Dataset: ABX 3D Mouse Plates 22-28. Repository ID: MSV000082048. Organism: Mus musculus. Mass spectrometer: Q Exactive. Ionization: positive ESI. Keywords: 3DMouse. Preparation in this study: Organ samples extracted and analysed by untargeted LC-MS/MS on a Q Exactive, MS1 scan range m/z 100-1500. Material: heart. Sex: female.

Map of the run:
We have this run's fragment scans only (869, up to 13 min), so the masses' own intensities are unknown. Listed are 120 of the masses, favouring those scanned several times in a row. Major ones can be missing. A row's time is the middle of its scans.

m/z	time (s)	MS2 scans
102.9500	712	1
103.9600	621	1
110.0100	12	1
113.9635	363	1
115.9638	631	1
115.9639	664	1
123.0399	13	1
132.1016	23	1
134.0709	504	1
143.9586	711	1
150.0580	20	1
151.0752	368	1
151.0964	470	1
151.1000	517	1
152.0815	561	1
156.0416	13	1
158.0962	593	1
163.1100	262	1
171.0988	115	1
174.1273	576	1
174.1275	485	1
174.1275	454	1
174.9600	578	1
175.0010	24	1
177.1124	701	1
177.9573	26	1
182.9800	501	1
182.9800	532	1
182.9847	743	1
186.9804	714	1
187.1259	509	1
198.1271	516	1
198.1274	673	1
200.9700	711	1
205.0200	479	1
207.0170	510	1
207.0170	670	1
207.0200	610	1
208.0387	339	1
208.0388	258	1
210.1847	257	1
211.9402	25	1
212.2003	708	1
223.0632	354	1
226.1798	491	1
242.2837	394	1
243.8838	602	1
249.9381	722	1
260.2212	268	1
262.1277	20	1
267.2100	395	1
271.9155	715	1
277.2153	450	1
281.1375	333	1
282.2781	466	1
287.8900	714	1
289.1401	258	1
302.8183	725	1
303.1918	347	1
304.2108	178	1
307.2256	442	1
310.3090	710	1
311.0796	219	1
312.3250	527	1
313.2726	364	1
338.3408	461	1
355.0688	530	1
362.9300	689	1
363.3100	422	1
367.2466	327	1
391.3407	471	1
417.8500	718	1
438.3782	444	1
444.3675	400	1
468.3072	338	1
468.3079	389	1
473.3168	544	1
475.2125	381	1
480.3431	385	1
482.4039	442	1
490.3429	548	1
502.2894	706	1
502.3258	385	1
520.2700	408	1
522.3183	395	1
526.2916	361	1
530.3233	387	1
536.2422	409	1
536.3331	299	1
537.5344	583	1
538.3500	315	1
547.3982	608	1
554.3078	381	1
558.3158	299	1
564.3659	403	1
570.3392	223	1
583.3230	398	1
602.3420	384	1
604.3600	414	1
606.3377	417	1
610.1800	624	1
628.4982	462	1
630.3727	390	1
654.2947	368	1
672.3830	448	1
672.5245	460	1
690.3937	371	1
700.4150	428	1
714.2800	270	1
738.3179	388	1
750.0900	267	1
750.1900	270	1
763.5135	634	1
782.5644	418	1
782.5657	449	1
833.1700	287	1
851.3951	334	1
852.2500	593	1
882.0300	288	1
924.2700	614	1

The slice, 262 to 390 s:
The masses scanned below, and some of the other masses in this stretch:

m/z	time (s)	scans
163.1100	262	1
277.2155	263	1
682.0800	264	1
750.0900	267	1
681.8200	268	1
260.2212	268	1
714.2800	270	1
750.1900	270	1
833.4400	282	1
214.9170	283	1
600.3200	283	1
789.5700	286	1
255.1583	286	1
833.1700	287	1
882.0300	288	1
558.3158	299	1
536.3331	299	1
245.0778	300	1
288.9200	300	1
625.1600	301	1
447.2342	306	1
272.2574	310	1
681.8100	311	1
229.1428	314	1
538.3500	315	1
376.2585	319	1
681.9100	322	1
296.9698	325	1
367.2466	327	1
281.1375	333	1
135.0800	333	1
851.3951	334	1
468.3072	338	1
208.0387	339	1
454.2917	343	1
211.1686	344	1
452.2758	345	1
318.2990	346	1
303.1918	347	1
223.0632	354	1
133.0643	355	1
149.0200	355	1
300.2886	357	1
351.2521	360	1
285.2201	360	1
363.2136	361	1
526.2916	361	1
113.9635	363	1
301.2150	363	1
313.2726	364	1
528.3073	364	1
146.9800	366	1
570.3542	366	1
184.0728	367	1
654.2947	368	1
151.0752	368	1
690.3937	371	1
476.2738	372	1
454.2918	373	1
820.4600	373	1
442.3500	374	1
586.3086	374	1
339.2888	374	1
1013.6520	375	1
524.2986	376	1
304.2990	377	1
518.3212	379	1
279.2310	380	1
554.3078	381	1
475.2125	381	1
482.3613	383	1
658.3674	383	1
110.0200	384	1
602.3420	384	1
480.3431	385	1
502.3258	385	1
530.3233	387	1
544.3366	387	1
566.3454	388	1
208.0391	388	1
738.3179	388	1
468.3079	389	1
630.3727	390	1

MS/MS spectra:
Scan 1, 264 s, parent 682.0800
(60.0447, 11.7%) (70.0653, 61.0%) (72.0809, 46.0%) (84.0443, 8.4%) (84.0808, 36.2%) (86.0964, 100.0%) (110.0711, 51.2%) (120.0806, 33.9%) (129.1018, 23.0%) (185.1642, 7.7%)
Small ions: 129.1018 C6H13N2O+, 120.0806 C8H10N+, 110.0711 C5H8N3+, 86.0964 C5H12N+, 84.0808 C5H10N+, 84.0443 C4H6NO+, 72.0809 C4H10N+, 70.0653 C4H8N+, 60.0447 C2H6NO+. Often a marker: 120.0806 (phenylalanine immonium), 110.0711 (histidine immonium), 86.0964 (leucine or isoleucine immonium); isomers are possible. Formula: undetermined. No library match.

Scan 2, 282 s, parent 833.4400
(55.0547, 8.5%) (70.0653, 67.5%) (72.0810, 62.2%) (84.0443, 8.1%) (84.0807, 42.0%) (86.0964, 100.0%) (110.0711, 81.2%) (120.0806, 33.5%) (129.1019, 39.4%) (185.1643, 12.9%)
Small ions: 129.1019 C6H13N2O+, 120.0806 C8H10N+, 110.0711 C5H8N3+, 86.0964 C5H12N+, 84.0807 C5H10N+, 84.0443 C4H6NO+, 72.0810 C4H10N+, 70.0653 C4H8N+, 55.0547 C4H7+. Often a marker: 120.0806 (phenylalanine immonium), 110.0711 (histidine immonium), 86.0964 (leucine or isoleucine immonium); isomers are possible. Formula: undetermined. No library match.

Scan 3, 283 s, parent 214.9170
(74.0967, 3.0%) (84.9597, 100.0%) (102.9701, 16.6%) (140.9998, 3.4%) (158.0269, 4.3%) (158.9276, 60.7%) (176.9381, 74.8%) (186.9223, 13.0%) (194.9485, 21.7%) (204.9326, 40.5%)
Likely inorganic or metal-containing ion. Confidence 0.80.

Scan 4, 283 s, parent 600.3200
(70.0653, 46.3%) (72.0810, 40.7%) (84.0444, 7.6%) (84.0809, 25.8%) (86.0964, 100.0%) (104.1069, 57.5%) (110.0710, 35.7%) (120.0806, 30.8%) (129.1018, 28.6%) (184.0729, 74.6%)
Small ions: 129.1018 C6H13N2O+, 120.0806 C8H10N+, 110.0710 C5H8N3+, 104.1069 C5H14NO+, 86.0964 C5H12N+, 84.0809 C5H10N+, 84.0444 C4H6NO+, 72.0810 C4H10N+, 70.0653 C4H8N+. Often a marker: 120.0806 (phenylalanine immonium), 110.0710 (histidine immonium), 104.1069 (choline); isomers are possible. Formula: undetermined. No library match.

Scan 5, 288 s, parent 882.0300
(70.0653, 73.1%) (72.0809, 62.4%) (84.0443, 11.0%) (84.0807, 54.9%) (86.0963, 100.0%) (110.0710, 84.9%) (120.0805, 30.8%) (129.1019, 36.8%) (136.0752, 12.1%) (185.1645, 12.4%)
Small ions: 136.0752 C8H10NO+, 129.1019 C6H13N2O+, 120.0805 C8H10N+, 110.0710 C5H8N3+, 86.0963 C5H12N+, 84.0807 C5H10N+, 84.0443 C4H6NO+, 72.0809 C4H10N+, 70.0653 C4H8N+. Often a marker: 120.0805 (phenylalanine immonium), 110.0710 (histidine immonium), 84.0807 (lysine or pipecolate immonium); isomers are possible. Formula: undetermined. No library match.

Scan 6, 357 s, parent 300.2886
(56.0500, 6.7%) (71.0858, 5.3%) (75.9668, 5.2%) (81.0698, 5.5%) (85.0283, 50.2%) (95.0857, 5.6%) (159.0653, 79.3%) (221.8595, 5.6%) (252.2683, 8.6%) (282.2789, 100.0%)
Ion C18H38NO2+, likely [M+H]+ of C18H37NO2; structure open. Confidence 0.96.
Annotated peaks:
- m/z 56.0500 C3H6N+
- m/z 71.0858 C5H11+
- m/z 81.0698 C6H9+
- m/z 85.0283 C4H5O2+
- m/z 95.0857 C7H11+
- m/z 252.2683 C17H34N+ (CH4O2 lost)
- m/z 282.2789 C18H36NO+ (H2O lost)

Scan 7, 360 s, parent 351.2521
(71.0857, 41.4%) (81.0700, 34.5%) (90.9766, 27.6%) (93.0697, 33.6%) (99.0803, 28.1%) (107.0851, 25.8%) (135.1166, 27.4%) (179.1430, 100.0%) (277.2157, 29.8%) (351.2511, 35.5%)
The ion is C21H35O4+. Confidence 1.00.
Annotated peaks:
- m/z 71.0857 C5H11+
- m/z 81.0700 C6H9+
- m/z 93.0697 C7H9+
- m/z 99.0803 C6H11O+
- m/z 107.0851 C8H11+
- m/z 135.1166 C10H15+
- m/z 179.1430 C12H19O+
- m/z 277.2157 C18H29O2+ (C3H6O2 lost)
- m/z 351.2511 C21H35O4+ (precursor)

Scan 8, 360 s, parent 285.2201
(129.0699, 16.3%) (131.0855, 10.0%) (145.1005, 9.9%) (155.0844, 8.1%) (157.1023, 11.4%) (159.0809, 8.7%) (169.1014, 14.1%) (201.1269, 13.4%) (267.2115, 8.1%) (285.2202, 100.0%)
The ion is C20H29O+. Confidence 0.90.
Ranked candidates for C20H28O [M+H]+:
- C=C1C=C2C=CC3C(CCC4(C)C(O)CCC34)C2(C)CC1 (0.08)
- Cc1ccc2c(c1)CCC1C2C(O)CC2(C)C(C)CCC12 (0.07)
- CC1CCC2C3CCc4cc(CO)ccc4C3CCC12C (0.06)
- none of these (0.79)
Annotated peaks:
- m/z 129.0699 C10H9+
- m/z 131.0855 C10H11+
- m/z 145.1005 C11H13+
- m/z 155.0844 C12H11+
- m/z 159.0809 C11H11O+
- m/z 169.1014 C13H13+
- m/z 201.1269 C14H17O+ (C6H12 lost)
- m/z 285.2202 C20H29O+ (precursor)

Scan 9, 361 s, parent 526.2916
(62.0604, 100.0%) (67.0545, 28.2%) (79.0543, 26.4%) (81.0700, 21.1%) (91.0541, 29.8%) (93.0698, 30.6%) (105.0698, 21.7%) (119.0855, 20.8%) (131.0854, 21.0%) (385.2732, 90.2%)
Fragments are those of a lysophosphatidylethanolamine. Mass fits LPE 22:6, C27H44NO7P, as [M+H]+.
Annotated peaks:
- m/z 62.0604 C2H8NO+
- m/z 67.0545 C5H7+
- m/z 79.0543 C6H7+
- m/z 81.0700 C6H9+
- m/z 91.0541 C7H7+
- m/z 93.0698 C7H9+
- m/z 105.0698 C8H9+
- m/z 119.0855 C9H11+
- m/z 131.0854 C10H11+
- m/z 385.2732 C25H37O3+

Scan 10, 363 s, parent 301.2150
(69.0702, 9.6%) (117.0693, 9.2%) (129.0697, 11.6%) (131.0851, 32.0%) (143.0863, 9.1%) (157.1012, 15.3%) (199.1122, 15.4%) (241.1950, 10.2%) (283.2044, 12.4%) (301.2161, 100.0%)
The ion is C20H29O2+. Confidence 1.00.
Annotated peaks:
- m/z 69.0702 C5H9+
- m/z 117.0693 C9H9+
- m/z 129.0697 C10H9+
- m/z 131.0851 C10H11+
- m/z 143.0863 C11H11+
- m/z 157.1012 C12H13+
- m/z 199.1122 C14H15O+
- m/z 241.1950 C18H25+ (C2H4O2 lost)
- m/z 283.2044 C20H27O+ (H2O lost)
- m/z 301.2161 C20H29O2+ (precursor)

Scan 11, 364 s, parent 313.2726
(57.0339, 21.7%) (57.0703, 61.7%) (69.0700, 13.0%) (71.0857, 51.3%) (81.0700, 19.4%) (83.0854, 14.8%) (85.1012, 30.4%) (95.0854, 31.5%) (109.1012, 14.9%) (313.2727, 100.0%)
The ion is C19H37O3+. Confidence 1.00. Likely class: Glycerolipids.
Annotated peaks:
- m/z 57.0339 C3H5O+
- m/z 57.0703 C4H9+
- m/z 69.0700 C5H9+
- m/z 71.0857 C5H11+
- m/z 81.0700 C6H9+
- m/z 83.0854 C6H11+
- m/z 85.1012 C6H13+
- m/z 95.0854 C7H11+
- m/z 109.1012 C8H13+
- m/z 313.2727 C19H37O3+ (precursor)

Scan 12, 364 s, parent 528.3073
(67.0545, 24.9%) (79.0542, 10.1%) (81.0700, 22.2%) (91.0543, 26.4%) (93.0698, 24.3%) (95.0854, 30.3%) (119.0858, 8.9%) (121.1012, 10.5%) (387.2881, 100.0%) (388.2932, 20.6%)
Lipid: LPE 22:5 (C27H46NO7P, [M+H]+).
Annotated peaks:
- m/z 67.0545 C5H7+
- m/z 79.0542 C6H7+
- m/z 81.0700 C6H9+
- m/z 91.0543 C7H7+
- m/z 93.0698 C7H9+
- m/z 95.0854 C7H11+
- m/z 119.0858 C9H11+
- m/z 121.1012 C9H13+
- m/z 387.2881 C25H39O3+

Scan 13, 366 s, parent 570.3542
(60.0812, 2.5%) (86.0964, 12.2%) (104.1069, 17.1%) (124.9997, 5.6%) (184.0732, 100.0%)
Fragments are those of a lysophosphatidylcholine. Mass fits LPC 22:5, C30H52NO7P, as [M+H]+. Double-bond position and branching are not determined.
Annotated peaks:
- m/z 86.0964 C5H12N+
- m/z 104.1069 C5H14NO+
- m/z 124.9997 C2H6O4P+
- m/z 184.0732 C5H15NO4P+

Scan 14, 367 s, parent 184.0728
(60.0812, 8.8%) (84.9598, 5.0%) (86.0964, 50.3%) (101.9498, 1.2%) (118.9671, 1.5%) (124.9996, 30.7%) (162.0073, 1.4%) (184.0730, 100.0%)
The ion is C5H15NO4P+. Confidence 1.00. Likely class: Organonitrogen compounds.
Annotated peaks:
- m/z 60.0812 C3H10N+
- m/z 86.0964 C5H12N+ (H3PO4 lost)
- m/z 124.9996 C2H6O4P+ (C3H9N lost)
- m/z 184.0730 C5H15NO4P+ (precursor)

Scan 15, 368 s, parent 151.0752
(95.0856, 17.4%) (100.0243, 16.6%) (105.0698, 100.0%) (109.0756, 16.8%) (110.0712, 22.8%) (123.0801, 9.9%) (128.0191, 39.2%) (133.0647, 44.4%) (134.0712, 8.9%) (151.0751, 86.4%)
Ion C9H11O2+, likely [M+H]+ of C9H10O2; structure open. Confidence 0.94.
Ranked candidates for C9H10O2 [M+H]+:
- Hydrocinnamic acid, O=C(O)CCc1ccccc1 (0.21)
- 3-methyl-4,5-dihydro-3H-2-benzofuran-1-one, CC1OC(=O)C2=C1CCC=C2 (0.04)
- CC(=O)c1cc(C)ccc1O (0.03)
- none of these (0.72)
Annotated peaks:
- m/z 95.0856 C7H11+ (C2O2 lost)
- m/z 105.0698 C8H9+ (CH2O2 lost)
- m/z 123.0801 C8H11O+ (CO lost)
- m/z 133.0647 C9H9O+ (H2O lost)
- m/z 151.0751 C9H11O2+ (precursor)

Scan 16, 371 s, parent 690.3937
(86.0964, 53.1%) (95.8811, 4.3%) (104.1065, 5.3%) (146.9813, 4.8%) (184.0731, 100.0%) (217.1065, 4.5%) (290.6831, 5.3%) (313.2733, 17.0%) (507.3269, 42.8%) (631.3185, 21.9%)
The ion is C32H62NNaO11P+. Confidence 0.97. Likely class: Glycerophospholipids.
Annotated peaks:
- m/z 86.0964 C5H12N+
- m/z 104.1065 C5H14NO+
- m/z 146.9813 C2H5NaO4P+
- m/z 217.1065 C10H17O5+
- m/z 313.2733 C19H37O3+
- m/z 507.3269 C27H48NaO7+
- m/z 631.3185 C29H53NaO11P+ (C3H9N lost)

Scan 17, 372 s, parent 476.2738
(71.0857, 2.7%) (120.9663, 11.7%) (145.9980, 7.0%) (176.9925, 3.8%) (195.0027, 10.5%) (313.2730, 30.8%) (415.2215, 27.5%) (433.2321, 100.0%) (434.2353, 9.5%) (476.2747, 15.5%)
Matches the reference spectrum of LPE 16:0: C21H44NO7P, ion [M+Na]+. Belongs to lysophosphatidylethanolamine.
Annotated peaks:
- m/z 145.9980 C2H6NNaO3P+
- m/z 176.9925 C3H7NaO5P+
- m/z 195.0027 C3H9NaO6P+
- m/z 313.2730 C19H37O3+
- m/z 415.2215 C19H37NaO6P+ (C2H7NO lost)
- m/z 433.2321 C19H39NaO7P+ (C2H5N lost)
- m/z 476.2747 C21H44NNaO7P+ (precursor)

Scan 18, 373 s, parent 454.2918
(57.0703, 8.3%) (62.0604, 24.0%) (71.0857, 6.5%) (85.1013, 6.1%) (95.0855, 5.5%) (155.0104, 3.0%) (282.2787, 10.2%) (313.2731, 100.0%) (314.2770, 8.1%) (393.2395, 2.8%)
Appears at about the same time as scan 17, and the two masses fit one molecule, C21H44NO7P, as [M+Na]+ there and [M+H]+ here. lysophosphatidylethanolamine; LPE 16:0; C21H44NO7P; [M+H]+.
Annotated peaks:
- m/z 57.0703 C4H9+
- m/z 62.0604 C2H8NO+
- m/z 71.0857 C5H11+
- m/z 85.1013 C6H13+
- m/z 95.0855 C7H11+
- m/z 282.2787 C18H36NO+
- m/z 313.2731 C19H37O3+

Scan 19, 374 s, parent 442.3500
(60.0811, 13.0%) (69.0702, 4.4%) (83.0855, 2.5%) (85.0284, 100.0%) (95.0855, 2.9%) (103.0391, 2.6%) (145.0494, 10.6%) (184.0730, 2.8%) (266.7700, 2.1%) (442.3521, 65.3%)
Lipid: CAR 18:1;O (C25H47NO5, [M+H]+).
Annotated peaks:
- m/z 60.0811 C3H10N+
- m/z 69.0702 C5H9+
- m/z 85.0284 C4H5O2+
- m/z 145.0494 C6H9O4+
- m/z 442.3521 C25H48NO5+ (precursor)

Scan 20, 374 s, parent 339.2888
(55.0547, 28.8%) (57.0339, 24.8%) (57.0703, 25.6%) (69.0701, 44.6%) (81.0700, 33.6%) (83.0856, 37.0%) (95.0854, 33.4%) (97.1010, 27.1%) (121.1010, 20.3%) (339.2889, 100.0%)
The ion is C21H39O3+. Confidence 1.00. Likely class: Glycerolipids.
Annotated peaks:
- m/z 55.0547 C4H7+
- m/z 57.0339 C3H5O+
- m/z 57.0703 C4H9+
- m/z 69.0701 C5H9+
- m/z 81.0700 C6H9+
- m/z 83.0856 C6H11+
- m/z 95.0854 C7H11+
- m/z 97.1010 C7H13+
- m/z 121.1010 C9H13+
- m/z 339.2889 C21H39O3+ (precursor)

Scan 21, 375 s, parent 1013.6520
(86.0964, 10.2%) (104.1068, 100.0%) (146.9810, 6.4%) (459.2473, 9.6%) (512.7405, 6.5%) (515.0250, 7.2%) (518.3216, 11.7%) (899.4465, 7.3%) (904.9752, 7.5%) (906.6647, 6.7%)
The ion is C48H100N2NaO14P2+. Confidence 0.99. Likely class: Glycerophospholipids.
Annotated peaks:
- m/z 86.0964 C5H12N+
- m/z 104.1068 C5H14NO+
- m/z 146.9810 C2H5NaO4P+

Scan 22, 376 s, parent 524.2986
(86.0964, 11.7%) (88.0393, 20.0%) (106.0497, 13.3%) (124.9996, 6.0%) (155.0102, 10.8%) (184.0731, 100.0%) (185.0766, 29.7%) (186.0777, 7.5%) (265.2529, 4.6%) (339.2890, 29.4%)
[M+H]+ of LPS 18:1, C24H46NO9P. Confidence 0.92.
Annotated peaks:
- m/z 86.0964 C5H12N+
- m/z 88.0393 C3H6NO2+
- m/z 106.0497 C3H8NO3+
- m/z 124.9996 C2H6O4P+
- m/z 155.0102 C3H8O5P+
- m/z 184.0731 C5H15NO4P+
- m/z 265.2529 C18H33O+
- m/z 339.2890 C21H39O3+

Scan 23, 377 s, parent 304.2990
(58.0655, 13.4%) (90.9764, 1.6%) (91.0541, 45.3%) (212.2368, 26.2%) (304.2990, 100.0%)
The ion is C21H38N+. Confidence 1.00. Likely class: Benzene and substituted derivatives.
Annotated peaks:
- m/z 58.0655 C3H8N+
- m/z 91.0541 C7H7+
- m/z 212.2368 C14H30N+ (C7H8 lost)
- m/z 304.2990 C21H38N+ (precursor)

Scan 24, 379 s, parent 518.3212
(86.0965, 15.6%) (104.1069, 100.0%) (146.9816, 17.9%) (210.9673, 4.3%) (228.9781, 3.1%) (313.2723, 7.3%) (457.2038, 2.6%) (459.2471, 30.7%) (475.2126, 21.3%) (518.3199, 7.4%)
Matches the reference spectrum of LPC 16:0: C24H50NO7P, ion [M+Na]+. Belongs to lysophosphatidylcholine.
Annotated peaks:
- m/z 86.0965 C5H12N+
- m/z 104.1069 C5H14NO+
- m/z 146.9816 C2H5NaO4P+
- m/z 313.2723 C19H37O3+
- m/z 459.2471 C21H41NaO7P+ (C3H9N lost)
- m/z 518.3199 C24H50NNaO7P+ (precursor)

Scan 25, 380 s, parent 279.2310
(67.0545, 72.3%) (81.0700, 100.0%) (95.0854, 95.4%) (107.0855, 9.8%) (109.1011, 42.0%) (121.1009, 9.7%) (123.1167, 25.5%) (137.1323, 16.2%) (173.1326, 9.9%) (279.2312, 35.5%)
The ion is C18H31O2+. Confidence 1.00. Likely class: Fatty Acyls.
Annotated peaks:
- m/z 67.0545 C5H7+
- m/z 81.0700 C6H9+
- m/z 95.0854 C7H11+
- m/z 107.0855 C8H11+
- m/z 109.1011 C8H13+
- m/z 121.1009 C9H13+
- m/z 123.1167 C9H15+
- m/z 137.1323 C10H17+
- m/z 279.2312 C18H31O2+ (precursor)

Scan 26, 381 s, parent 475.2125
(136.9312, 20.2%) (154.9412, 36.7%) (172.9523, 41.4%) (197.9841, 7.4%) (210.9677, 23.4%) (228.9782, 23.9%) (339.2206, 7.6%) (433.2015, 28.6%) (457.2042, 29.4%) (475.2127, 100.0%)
Mass differences fit C2H2O to 433.2015. Formula: undetermined. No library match.

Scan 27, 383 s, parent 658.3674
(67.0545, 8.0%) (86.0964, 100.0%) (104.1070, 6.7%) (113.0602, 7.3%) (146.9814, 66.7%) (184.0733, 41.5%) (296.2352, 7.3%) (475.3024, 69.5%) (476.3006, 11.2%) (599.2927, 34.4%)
Ion formula probably C31H58NNaO10P+.
Annotated peaks:
- m/z 67.0545 C5H7+
- m/z 86.0964 C5H12N+
- m/z 104.1070 C5H14NO+
- m/z 113.0602 C6H9O2+
- m/z 146.9814 C2H5NaO4P+
- m/z 476.3006 C26H46NaO4P+•
- m/z 599.2927 C28H49NaO10P+ (C3H9N lost)

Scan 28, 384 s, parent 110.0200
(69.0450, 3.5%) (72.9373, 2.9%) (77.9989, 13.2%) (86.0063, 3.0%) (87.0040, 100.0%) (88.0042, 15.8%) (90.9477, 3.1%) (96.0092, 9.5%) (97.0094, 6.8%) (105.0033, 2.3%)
Likely inorganic or metal-containing ion. A better scan would help confirm this. Confidence 0.89.

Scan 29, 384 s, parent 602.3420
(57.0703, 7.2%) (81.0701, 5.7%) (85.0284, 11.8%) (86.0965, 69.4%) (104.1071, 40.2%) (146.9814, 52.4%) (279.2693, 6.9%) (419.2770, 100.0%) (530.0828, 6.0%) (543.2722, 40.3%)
A weak lead: PC 20:1;O, C28H54NO9P, [M+Na]+. Confidence 0.67.
Annotated peaks:
- m/z 57.0703 C4H9+
- m/z 81.0701 C6H9+
- m/z 85.0284 C4H5O2+
- m/z 86.0965 C5H12N+
- m/z 104.1071 C5H14NO+
- m/z 146.9814 C2H5NaO4P+

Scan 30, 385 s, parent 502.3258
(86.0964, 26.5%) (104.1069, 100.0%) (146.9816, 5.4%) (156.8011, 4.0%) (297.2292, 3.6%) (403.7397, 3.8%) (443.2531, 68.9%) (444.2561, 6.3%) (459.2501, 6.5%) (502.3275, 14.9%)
Ion C24H50NNaO6P+, likely [M+Na]+ of C24H50NO6P; structure open. Confidence 1.00. Likely class: Glycerophospholipids.
Annotated peaks:
- m/z 86.0964 C5H12N+
- m/z 104.1069 C5H14NO+
- m/z 146.9816 C2H5NaO4P+
- m/z 443.2531 C21H41NaO6P+ (C3H9N lost)
- m/z 502.3275 C24H50NNaO6P+ (precursor)

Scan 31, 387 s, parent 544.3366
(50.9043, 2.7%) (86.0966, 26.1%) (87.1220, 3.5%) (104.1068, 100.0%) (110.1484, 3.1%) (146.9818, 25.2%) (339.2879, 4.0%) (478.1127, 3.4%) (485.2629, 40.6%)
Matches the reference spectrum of LPC 18:1: C26H52NO7P, ion [M+Na]+. Belongs to lysophosphatidylcholine.
Annotated peaks:
- m/z 86.0966 C5H12N+
- m/z 104.1068 C5H14NO+
- m/z 146.9818 C2H5NaO4P+
- m/z 485.2629 C23H43NaO7P+ (C3H9N lost)

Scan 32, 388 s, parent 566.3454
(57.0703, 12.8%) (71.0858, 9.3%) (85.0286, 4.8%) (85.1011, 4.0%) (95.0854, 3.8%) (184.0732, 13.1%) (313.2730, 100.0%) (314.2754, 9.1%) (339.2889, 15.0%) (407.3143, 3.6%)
A weak lead: PE 22:1;O, C27H52NO9P, [M+H]+. Confidence 0.78.
Annotated peaks:
- m/z 57.0703 C4H9+
- m/z 71.0858 C5H11+
- m/z 85.0286 C4H5O2+
- m/z 184.0732 C5H15NO4P+
- m/z 313.2730 C19H37O3+
- m/z 339.2889 C21H39O3+

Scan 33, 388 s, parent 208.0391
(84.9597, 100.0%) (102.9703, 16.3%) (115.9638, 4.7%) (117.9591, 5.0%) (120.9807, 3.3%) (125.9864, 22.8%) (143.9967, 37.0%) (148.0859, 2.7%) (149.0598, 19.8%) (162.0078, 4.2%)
Likely calcium adduct ion: CaC7H10N3O2+. Confidence 0.80.

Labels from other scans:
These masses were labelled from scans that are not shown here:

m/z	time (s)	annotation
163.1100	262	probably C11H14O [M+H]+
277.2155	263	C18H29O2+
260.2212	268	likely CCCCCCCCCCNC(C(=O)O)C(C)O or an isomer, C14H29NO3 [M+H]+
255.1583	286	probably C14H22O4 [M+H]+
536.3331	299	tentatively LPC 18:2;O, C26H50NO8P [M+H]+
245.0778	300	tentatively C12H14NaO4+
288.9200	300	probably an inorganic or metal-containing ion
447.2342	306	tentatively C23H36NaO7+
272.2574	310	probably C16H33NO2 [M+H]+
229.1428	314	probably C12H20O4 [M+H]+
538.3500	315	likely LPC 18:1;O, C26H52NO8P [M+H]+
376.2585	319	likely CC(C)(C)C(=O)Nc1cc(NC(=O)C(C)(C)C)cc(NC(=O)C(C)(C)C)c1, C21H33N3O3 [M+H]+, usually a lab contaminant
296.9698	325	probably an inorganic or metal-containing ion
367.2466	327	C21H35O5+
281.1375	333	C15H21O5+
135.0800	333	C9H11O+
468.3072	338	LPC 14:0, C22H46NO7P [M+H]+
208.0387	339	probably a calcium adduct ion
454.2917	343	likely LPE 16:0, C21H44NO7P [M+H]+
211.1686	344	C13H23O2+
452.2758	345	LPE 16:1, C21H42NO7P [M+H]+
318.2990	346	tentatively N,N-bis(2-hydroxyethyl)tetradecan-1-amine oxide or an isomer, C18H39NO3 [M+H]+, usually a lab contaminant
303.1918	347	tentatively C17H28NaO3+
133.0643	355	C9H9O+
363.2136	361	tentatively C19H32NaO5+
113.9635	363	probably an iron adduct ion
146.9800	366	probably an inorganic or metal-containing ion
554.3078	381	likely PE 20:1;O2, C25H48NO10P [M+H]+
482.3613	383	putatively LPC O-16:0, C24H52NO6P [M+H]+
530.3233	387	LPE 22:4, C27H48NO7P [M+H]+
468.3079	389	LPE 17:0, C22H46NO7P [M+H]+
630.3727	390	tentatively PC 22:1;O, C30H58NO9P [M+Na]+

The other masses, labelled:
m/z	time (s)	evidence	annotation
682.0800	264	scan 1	unlabelled
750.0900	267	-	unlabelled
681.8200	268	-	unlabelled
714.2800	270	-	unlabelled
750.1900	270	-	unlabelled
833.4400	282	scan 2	unlabelled
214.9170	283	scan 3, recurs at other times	probably an inorganic or metal-containing ion (perhaps background, or a peak's tail)
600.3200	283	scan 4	unlabelled
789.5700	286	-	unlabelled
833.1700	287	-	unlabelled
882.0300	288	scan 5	unlabelled
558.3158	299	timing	probably [M+Na]+ of the molecule that gives 536.3331 (tentatively LPC 18:2;O)
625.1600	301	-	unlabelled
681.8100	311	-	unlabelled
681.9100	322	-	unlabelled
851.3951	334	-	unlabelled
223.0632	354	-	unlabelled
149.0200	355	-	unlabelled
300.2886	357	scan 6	probably C18H37NO2 [M+H]+
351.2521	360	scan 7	C21H35O4+
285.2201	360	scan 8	C20H29O+
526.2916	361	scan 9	LPE 22:6, C27H44NO7P [M+H]+
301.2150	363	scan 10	C20H29O2+
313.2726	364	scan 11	C19H37O3+
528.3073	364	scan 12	LPE 22:5, C27H46NO7P [M+H]+
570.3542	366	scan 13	LPC 22:5, C30H52NO7P [M+H]+
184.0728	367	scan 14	C5H15NO4P+
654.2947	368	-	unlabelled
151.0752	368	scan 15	probably C9H10O2 [M+H]+
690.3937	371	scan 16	C32H62NNaO11P+
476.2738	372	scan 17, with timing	probably [M+Na]+ of the molecule that gives 454.2918 (LPE 16:0)
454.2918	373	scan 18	LPE 16:0, C21H44NO7P [M+H]+
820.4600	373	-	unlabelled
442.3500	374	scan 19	CAR 18:1;O, C25H47NO5 [M+H]+
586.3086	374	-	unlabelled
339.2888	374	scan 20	C21H39O3+
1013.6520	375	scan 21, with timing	probably [2M+Na]+ of the molecule that gives 518.3212 (putatively LPC 16:0)
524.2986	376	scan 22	LPS 18:1, C24H46NO9P [M+H]+
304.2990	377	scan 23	C21H38N+
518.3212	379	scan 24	putatively LPC 16:0, C24H50NO7P [M+Na]+
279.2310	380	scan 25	C18H31O2+
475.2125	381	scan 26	unlabelled
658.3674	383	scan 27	tentatively C31H58NNaO10P+
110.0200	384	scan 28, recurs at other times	probably an inorganic or metal-containing ion (perhaps background, or a peak's tail)
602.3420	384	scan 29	tentatively PC 20:1;O, C28H54NO9P [M+Na]+
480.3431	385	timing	probably [M+H]+ of the molecule that gives 502.3258 (C24H50NO6P)
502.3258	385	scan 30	probably C24H50NO6P [M+Na]+
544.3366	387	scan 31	putatively LPC 18:1, C26H52NO7P [M+Na]+
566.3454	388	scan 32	tentatively PE 22:1;O, C27H52NO9P [M+H]+
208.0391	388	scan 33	probably a calcium adduct ion
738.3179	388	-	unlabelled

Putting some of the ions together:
- At 299 s, 2 masses probably come from one molecule, tentatively LPC 18:2;O (C26H50NO8P): 536.3331 [M+H]+ and 558.3158 [M+Na]+.
- At 373 s, 2 masses probably come from one molecule, LPE 16:0 (C21H44NO7P): 454.2918 [M+H]+ and 476.2738 [M+Na]+.
- At 379 s, 2 masses probably come from one molecule, putatively LPC 16:0 (C24H50NO7P): 518.3212 [M+Na]+ and 1013.6520 [2M+Na]+.
- At 385 s, 2 masses probably come from one molecule, C24H50NO6P: 502.3258 [M+Na]+ and 480.3431 [M+H]+.